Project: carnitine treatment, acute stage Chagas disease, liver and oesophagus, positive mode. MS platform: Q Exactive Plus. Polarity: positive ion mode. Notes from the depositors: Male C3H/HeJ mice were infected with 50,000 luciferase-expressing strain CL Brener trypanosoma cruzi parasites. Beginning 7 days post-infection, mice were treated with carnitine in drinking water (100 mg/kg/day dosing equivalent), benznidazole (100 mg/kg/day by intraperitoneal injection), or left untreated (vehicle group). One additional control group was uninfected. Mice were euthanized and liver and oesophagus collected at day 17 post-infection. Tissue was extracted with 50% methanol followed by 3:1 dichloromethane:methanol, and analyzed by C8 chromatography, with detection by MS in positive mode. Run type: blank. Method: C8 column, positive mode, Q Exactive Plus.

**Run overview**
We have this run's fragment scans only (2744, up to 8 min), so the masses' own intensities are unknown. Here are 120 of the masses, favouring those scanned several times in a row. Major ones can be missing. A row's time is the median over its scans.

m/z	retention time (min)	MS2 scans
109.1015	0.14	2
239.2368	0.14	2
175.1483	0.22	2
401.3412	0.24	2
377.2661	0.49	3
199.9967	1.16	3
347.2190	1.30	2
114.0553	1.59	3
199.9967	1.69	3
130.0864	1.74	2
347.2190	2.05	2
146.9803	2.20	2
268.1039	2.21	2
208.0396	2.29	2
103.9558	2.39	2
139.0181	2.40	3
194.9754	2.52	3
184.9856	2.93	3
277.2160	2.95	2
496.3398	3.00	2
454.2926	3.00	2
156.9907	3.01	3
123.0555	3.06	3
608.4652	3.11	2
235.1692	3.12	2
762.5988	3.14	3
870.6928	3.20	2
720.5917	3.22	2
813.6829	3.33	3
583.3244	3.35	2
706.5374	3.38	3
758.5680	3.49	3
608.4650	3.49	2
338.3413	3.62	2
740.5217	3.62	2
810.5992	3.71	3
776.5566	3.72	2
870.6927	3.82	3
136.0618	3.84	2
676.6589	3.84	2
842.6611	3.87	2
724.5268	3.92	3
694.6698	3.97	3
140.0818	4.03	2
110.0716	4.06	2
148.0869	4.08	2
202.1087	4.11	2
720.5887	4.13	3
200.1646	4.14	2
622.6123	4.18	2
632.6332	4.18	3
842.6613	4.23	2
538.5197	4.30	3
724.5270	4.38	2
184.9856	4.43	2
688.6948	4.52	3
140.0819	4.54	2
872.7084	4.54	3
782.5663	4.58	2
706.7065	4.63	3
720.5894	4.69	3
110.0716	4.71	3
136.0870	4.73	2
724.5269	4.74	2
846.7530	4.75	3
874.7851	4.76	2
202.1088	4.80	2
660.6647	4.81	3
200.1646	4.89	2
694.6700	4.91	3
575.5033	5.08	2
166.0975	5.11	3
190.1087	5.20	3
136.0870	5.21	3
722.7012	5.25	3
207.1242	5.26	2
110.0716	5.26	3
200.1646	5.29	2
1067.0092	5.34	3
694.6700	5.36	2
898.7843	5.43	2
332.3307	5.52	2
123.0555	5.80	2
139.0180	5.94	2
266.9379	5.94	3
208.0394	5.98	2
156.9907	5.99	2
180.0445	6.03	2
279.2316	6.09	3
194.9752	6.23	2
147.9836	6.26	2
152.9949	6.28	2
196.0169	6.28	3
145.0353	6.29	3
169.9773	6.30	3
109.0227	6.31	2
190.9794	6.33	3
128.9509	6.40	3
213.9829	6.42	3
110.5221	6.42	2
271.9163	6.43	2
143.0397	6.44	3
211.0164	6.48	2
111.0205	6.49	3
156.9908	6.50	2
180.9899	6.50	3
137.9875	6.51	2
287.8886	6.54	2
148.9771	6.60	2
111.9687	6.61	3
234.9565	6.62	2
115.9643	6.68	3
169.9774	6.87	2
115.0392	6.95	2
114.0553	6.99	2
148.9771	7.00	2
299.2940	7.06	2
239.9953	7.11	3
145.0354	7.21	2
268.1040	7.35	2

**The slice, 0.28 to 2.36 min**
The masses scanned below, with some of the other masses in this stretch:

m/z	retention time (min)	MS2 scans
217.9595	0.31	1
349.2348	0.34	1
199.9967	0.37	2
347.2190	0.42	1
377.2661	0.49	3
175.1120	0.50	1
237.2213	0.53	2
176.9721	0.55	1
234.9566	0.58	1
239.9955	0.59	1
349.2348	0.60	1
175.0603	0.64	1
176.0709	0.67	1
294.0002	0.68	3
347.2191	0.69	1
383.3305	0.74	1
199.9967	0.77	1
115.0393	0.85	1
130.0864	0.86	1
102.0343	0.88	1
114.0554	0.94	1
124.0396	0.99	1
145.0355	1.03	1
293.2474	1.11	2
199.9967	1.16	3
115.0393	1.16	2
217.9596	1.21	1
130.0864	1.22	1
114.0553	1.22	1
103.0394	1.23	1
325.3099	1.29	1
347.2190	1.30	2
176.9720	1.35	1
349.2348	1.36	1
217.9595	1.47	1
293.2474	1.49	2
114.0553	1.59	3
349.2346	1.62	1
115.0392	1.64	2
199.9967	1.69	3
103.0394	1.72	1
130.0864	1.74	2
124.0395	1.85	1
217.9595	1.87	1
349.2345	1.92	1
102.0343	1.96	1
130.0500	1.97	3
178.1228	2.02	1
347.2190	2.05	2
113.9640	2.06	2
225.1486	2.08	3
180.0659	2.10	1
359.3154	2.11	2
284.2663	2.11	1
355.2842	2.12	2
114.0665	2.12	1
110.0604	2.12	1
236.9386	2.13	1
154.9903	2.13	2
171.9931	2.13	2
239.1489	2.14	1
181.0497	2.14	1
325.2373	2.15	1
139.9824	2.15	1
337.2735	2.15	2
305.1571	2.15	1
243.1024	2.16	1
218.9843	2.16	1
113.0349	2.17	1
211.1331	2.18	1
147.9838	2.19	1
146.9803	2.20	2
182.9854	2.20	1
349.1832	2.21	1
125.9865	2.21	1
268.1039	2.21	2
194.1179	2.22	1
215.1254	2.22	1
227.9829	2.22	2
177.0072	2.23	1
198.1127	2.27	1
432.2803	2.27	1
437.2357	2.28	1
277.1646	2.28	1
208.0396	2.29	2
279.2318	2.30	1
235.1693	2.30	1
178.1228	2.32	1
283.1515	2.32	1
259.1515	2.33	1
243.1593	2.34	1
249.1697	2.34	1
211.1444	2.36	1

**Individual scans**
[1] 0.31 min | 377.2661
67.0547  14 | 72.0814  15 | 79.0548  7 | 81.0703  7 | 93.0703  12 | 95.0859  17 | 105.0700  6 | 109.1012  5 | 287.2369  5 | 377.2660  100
Ion formula probably C21H38NaO4+. (p = 0.56).
Peaks: m/z 67.0547 C5H7+ | m/z 79.0548 C6H7+ | m/z 81.0703 C6H9+ | m/z 93.0703 C7H9+ | m/z 95.0859 C7H11+ | m/z 105.0700 C8H9+ | m/z 109.1012 C8H13+ | m/z 287.2369 C20H31O+ | m/z 377.2660 C21H38NaO4+ precursor

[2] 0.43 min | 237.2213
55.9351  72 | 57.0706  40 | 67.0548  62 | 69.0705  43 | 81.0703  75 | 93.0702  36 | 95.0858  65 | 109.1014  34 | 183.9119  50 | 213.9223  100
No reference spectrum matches. Formula: undetermined. Low-mass fragments fit 109.1014 C8H13+, 95.0858 C7H11+, 93.0702 C7H9+, 81.0703 C6H9+, 69.0705 C5H9+, 67.0548 C5H7+.

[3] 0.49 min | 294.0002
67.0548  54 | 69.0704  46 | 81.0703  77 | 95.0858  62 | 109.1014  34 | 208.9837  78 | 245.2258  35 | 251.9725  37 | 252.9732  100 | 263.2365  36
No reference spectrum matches. Formula: undetermined. Low-mass fragments fit 81.0703 C6H9+, 69.0704 C5H9+, 67.0548 C5H7+.

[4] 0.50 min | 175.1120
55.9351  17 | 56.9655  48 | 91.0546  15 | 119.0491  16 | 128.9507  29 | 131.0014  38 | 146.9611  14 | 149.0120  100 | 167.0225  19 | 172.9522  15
Ion formula probably C12H15O+. The call may need more than this one scan. Much of the strong signal is not assigned to this ion.

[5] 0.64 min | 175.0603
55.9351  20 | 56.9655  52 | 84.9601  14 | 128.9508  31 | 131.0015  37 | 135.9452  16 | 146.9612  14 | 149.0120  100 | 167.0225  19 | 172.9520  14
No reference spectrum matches. Formula: undetermined.

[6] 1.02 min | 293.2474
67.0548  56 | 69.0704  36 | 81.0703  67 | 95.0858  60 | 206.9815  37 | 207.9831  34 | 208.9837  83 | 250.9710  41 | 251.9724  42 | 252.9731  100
Ion formula C19H33O2+; adduct and structure open. (p = 1.00).
Peaks: m/z 67.0548 C5H7+ | m/z 69.0704 C5H9+ | m/z 81.0703 C6H9+ | m/z 95.0858 C7H11+

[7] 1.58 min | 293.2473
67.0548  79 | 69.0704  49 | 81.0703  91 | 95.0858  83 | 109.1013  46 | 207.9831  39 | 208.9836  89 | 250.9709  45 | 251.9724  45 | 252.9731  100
Ion formula C19H33O2+; adduct and structure open. (p = 1.00).
Peaks: m/z 67.0548 C5H7+ | m/z 69.0704 C5H9+ | m/z 81.0703 C6H9+ | m/z 95.0858 C7H11+ | m/z 109.1013 C8H13+

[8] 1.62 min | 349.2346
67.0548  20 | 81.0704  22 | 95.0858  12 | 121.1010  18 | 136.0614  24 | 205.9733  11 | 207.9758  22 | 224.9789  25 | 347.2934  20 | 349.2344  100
C19H34NaO4+; most likely C19H34O4 as [M+Na]+. No structure assigned. This scan alone may not settle the call. (p = 0.83).
Peaks: m/z 67.0548 C5H7+ | m/z 81.0704 C6H9+ | m/z 95.0858 C7H11+ | m/z 121.1010 C9H13+ | m/z 349.2344 C19H34NaO4+ precursor

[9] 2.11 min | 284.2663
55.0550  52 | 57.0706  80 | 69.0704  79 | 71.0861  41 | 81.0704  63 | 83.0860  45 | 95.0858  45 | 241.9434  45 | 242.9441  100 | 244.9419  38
Ion formula probably C18H35O2+. The selected precursor is its M+1 isotope peak. (p = 0.74)

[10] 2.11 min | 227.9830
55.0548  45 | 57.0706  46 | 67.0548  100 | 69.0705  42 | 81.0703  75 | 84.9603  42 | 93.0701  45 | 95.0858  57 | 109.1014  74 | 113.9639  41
Reads as iron adduct ion (FeC6H8N2O4+). This scan alone may not settle the call. (p = 0.75)

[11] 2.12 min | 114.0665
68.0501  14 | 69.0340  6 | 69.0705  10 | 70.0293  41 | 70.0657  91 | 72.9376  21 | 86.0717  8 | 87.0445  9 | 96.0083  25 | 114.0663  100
Ion formula probably C4H8N3O+.

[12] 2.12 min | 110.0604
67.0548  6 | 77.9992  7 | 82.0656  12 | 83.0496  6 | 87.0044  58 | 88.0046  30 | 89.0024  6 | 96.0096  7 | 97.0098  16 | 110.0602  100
Ion formula C6H8NO+; adduct and structure open. This scan alone may not settle the call.

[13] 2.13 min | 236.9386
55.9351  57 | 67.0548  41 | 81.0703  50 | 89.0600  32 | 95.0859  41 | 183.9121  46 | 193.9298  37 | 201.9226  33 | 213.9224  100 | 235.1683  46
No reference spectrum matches. Formula: undetermined.

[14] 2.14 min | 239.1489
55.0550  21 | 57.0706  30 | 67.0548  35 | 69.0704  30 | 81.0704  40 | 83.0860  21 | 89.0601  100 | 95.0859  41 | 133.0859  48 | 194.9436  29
Ion formula probably C10H23O6+. (p = 0.80).
Peaks: m/z 55.0550 C4H7+ | m/z 57.0706 C4H9+ | m/z 67.0548 C5H7+ | m/z 69.0704 C5H9+ | m/z 81.0704 C6H9+ | m/z 83.0860 C6H11+ | m/z 89.0601 C4H9O2+ | m/z 95.0859 C7H11+ | m/z 133.0859 C6H13O3+

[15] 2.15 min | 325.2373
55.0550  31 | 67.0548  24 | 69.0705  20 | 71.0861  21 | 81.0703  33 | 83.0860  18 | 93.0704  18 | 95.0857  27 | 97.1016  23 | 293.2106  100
Ion formula C19H33O4+; adduct and structure open. (p = 1.00).
Peaks: m/z 55.0550 C4H7+ | m/z 67.0548 C5H7+ | m/z 69.0705 C5H9+ | m/z 71.0861 C5H11+ | m/z 81.0703 C6H9+ | m/z 83.0860 C6H11+ | m/z 93.0704 C7H9+ | m/z 95.0857 C7H11+ | m/z 97.1016 C7H13+

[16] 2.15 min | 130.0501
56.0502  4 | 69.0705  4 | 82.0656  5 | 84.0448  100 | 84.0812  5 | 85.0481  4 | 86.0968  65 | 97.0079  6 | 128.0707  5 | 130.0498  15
Likely Pyroglutamic acid, O=C1CCC(C(=O)O)N1 or a close isomer (C5H7NO3, [M+H]+). (p = 0.78). Class: Carboxylic acids and derivatives.
Peaks: m/z 84.0448 C4H6NO+ loss of CH2O2 | m/z 130.0498 C5H8NO3+ precursor
Structure candidates for C5H7NO3 [M+H]+, most likely first: Pyroglutamic acid, O=C1CCC(C(=O)O)N1 (0.39) | 4-hydroxy-2,3-dihydro-1H-pyrrole-2-carboxylic acid, O=C(O)C1CC(O)=CN1 (0.03) | other (0.58)

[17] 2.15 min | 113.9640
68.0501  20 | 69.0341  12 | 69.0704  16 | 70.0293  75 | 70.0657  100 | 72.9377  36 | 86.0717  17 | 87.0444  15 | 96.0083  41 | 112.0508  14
Reads as iron adduct ion (FeC2H4NO+). This scan alone may not settle the call. (p = 0.95)

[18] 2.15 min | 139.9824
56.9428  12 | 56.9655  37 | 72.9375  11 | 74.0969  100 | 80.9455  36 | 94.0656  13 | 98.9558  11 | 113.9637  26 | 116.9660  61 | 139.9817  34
Likely inorganic or metal-containing ion. (p = 0.80)

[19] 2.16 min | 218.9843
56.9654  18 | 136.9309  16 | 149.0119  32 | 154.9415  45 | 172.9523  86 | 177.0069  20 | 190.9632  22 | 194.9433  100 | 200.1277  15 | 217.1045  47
Likely inorganic or metal-containing ion. This scan alone may not settle the call. (p = 0.78)

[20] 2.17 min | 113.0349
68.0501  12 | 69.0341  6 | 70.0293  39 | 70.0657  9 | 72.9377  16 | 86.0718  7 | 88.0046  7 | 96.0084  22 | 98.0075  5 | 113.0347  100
Tentatively Uracil, O=c1cc[nH]c(=O)[nH]1 (C4H4N2O2, [M+H]+).

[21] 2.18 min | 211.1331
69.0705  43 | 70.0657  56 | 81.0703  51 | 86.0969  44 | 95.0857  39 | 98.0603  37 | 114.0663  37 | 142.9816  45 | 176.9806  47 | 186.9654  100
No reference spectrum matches. Formula: undetermined. Low-mass fragments fit 95.0857 C7H11+, 86.0969 C5H12N+, 81.0703 C6H9+, 69.0705 C5H9+.

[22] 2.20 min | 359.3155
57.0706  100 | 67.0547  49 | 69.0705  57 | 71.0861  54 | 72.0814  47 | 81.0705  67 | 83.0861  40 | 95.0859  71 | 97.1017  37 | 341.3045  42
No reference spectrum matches. Formula: undetermined. Low-mass fragments fit 97.1017 C7H13+, 95.0859 C7H11+, 83.0861 C6H11+, 81.0705 C6H9+, 72.0814 C4H10N+, 71.0861 C5H11+, 69.0705 C5H9+, 67.0547 C5H7+.

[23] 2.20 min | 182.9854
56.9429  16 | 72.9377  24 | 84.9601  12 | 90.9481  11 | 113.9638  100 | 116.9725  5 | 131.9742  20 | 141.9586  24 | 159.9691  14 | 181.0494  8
Reads as iron adduct ion (FeC5H7N2O2+). (p = 0.76)

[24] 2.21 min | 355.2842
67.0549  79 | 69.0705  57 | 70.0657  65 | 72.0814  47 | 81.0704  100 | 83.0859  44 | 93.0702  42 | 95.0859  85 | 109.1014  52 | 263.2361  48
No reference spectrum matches. Formula: undetermined. Low-mass fragments fit 109.1014 C8H13+, 95.0859 C7H11+, 93.0702 C7H9+, 83.0859 C6H11+, 81.0704 C6H9+, 72.0814 C4H10N+, 70.0657 C4H8N+, 69.0705 C5H9+, 67.0549 C5H7+.

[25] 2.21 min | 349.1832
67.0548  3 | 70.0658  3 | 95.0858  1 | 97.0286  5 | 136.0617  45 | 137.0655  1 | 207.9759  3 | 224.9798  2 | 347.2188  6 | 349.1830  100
Ion formula probably C14H30NaO8+. This ion alone may not settle the call.

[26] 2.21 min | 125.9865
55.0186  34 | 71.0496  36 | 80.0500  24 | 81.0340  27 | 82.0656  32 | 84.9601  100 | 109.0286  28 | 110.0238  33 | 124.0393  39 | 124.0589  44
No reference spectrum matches. Formula: undetermined.

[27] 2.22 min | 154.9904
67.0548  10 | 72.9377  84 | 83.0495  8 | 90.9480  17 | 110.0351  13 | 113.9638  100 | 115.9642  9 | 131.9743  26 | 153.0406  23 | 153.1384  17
Reads as iron adduct ion (FeC4H7N2O+). (p = 0.94)

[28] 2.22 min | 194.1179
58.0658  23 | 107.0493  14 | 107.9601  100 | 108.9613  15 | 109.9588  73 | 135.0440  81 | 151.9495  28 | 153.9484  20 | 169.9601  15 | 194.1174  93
C11H16NO2+; most likely C11H15NO2 as [M+H]+. No structure assigned. Much of the strong signal is not assigned to this ion.

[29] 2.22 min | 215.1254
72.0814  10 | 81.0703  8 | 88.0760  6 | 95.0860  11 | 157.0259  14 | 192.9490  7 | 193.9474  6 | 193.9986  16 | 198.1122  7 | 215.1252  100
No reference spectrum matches. Formula: undetermined.

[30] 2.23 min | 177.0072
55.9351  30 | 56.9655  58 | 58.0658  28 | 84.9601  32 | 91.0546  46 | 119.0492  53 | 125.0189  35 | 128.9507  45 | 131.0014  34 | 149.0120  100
Likely metal adduct ion. (p = 0.64)

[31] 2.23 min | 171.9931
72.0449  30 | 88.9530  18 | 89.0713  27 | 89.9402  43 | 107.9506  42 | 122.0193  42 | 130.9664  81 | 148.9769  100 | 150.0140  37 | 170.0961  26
Reads as iron adduct ion (FeC4H8N2O2+). This scan alone may not settle the call. (p = 0.89)

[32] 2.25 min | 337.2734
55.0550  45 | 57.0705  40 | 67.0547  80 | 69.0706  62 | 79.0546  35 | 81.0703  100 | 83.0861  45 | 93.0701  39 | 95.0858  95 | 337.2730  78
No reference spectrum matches. Formula: undetermined. Low-mass fragments fit 95.0858 C7H11+, 93.0701 C7H9+, 83.0861 C6H11+, 81.0703 C6H9+, 79.0546 C6H7+, 67.0547 C5H7+, 57.0705 C4H9+.

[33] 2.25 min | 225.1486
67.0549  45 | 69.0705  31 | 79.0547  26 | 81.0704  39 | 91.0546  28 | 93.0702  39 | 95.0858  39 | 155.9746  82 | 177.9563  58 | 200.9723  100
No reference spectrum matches. Formula: undetermined. Low-mass fragments fit 95.0858 C7H11+, 93.0702 C7H9+, 91.0546 C7H7+, 81.0704 C6H9+, 79.0547 C6H7+, 69.0705 C5H9+, 67.0549 C5H7+.

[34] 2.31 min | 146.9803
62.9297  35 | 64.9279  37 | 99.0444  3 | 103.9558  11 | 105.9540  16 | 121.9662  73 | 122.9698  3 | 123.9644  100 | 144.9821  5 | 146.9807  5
Likely inorganic or metal-containing ion. (p = 0.80)

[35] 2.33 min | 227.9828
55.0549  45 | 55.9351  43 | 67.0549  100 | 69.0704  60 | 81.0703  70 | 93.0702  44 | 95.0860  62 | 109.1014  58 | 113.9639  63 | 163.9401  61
Reads as iron adduct ion (FeC6H8N2O4+). This scan alone may not settle the call. (p = 0.75)

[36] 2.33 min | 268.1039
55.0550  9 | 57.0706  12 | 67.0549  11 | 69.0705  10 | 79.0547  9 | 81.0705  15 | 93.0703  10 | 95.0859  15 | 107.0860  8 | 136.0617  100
Likely Adenosine, Nc1ncnc2c1ncn2C1OC(CO)C(O)C1O or a close isomer (C10H13N5O4, [M+H]+). (p = 0.74). Class: Purine nucleosides.
Peaks: m/z 55.0550 C4H7+ | m/z 57.0706 C4H9+ | m/z 67.0549 C5H7+ | m/z 69.0705 C5H9+ | m/z 79.0547 C6H7+ | m/z 81.0705 C6H9+ | m/z 93.0703 C7H9+ | m/z 95.0859 C7H11+ | m/z 136.0617 C5H6N5+
Structure candidates for C10H13N5O4 [M+H]+, most likely first: Adenosine, Nc1ncnc2c1ncn2C1OC(CO)C(O)C1O (0.37) | other (0.63)

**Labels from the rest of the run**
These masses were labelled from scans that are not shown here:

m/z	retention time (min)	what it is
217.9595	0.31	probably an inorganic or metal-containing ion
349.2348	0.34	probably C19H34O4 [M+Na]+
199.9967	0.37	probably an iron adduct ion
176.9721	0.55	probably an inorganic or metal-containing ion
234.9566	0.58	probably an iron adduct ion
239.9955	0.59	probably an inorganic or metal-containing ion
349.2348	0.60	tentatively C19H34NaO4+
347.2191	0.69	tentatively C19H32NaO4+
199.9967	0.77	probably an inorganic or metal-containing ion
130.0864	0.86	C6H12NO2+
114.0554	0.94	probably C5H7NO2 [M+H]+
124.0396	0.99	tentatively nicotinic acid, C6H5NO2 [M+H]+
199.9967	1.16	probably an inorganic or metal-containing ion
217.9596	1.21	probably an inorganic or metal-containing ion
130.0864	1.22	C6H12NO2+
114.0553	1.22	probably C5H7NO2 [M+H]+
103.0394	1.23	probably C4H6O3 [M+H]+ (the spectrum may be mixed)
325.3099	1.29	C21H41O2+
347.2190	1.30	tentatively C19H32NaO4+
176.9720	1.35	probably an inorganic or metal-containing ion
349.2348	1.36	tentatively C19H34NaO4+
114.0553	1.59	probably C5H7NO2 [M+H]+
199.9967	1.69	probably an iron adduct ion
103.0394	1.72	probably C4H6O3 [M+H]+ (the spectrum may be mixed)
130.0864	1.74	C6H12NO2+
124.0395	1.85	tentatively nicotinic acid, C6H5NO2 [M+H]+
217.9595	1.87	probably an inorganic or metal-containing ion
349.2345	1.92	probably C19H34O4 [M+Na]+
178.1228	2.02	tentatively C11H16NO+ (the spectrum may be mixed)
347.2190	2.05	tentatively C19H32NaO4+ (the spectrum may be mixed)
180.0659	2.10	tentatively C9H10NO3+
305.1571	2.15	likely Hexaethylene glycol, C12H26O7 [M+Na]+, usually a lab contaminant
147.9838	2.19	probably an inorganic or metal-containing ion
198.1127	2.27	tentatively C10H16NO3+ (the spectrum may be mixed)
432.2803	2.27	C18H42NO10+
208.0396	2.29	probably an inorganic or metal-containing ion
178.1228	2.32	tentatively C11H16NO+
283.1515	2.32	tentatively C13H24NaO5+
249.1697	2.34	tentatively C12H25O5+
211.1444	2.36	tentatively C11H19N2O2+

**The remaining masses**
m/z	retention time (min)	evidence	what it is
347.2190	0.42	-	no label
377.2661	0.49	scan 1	tentatively C21H38NaO4+
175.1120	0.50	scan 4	tentatively C12H15O+ (the spectrum may be mixed)
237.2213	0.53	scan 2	no label
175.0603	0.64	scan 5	no label
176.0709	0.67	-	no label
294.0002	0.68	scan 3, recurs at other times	no label (perhaps background, or a peak's tail)
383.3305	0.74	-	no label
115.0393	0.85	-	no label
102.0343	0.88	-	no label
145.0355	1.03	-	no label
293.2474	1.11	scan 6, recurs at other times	C19H33O2+ (perhaps background, or a peak's tail)
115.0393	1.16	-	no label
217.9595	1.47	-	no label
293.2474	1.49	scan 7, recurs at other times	C19H33O2+ (perhaps background, or a peak's tail)
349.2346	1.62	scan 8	probably C19H34O4 [M+Na]+
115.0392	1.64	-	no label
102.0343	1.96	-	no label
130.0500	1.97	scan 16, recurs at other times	likely Pyroglutamic acid or an isomer, C5H7NO3 [M+H]+ (perhaps background, or a peak's tail)
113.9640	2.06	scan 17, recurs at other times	probably an iron adduct ion (perhaps background, or a peak's tail)
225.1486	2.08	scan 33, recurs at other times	no label (perhaps background, or a peak's tail)
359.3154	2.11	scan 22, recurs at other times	no label (perhaps background, or a peak's tail)
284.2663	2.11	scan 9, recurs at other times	perhaps an isotope peak of C18H35O2+ (perhaps background, or a peak's tail)
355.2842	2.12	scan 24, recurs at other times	no label (perhaps background, or a peak's tail)
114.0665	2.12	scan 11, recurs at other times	tentatively C4H8N3O+ (perhaps background, or a peak's tail)
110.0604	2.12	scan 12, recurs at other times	probably C6H8NO+ (perhaps background, or a peak's tail)
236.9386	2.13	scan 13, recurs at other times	no label (perhaps background, or a peak's tail)
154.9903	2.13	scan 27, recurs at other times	probably an iron adduct ion (perhaps background, or a peak's tail)
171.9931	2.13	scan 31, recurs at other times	probably an iron adduct ion (perhaps background, or a peak's tail)
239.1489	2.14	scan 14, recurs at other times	tentatively C10H23O6+ (perhaps background, or a peak's tail)
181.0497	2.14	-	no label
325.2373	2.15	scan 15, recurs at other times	C19H33O4+ (perhaps background, or a peak's tail)
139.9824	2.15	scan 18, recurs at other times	probably an inorganic or metal-containing ion (perhaps background, or a peak's tail)
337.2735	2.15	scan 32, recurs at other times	no label (perhaps background, or a peak's tail)
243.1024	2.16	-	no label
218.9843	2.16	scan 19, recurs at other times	probably an inorganic or metal-containing ion (perhaps background, or a peak's tail)
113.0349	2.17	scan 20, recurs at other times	tentatively Uracil, C4H4N2O2 [M+H]+ (perhaps background, or a peak's tail)
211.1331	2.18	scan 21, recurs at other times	no label (perhaps background, or a peak's tail)
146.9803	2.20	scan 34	probably an inorganic or metal-containing ion
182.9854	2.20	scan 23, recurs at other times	probably an iron adduct ion (perhaps background, or a peak's tail)
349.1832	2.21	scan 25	tentatively C14H30NaO8+
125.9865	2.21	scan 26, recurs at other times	no label (perhaps background, or a peak's tail)
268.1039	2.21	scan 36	likely Adenosine or an isomer, C10H13N5O4 [M+H]+
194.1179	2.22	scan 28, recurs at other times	probably C11H15NO2 [M+H]+ (the spectrum may be mixed) (perhaps background, or a peak's tail)
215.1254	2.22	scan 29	no label
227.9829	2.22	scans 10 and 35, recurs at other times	probably an iron adduct ion (perhaps background, or a peak's tail)
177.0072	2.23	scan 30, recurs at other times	probably a metal adduct ion (perhaps background, or a peak's tail)
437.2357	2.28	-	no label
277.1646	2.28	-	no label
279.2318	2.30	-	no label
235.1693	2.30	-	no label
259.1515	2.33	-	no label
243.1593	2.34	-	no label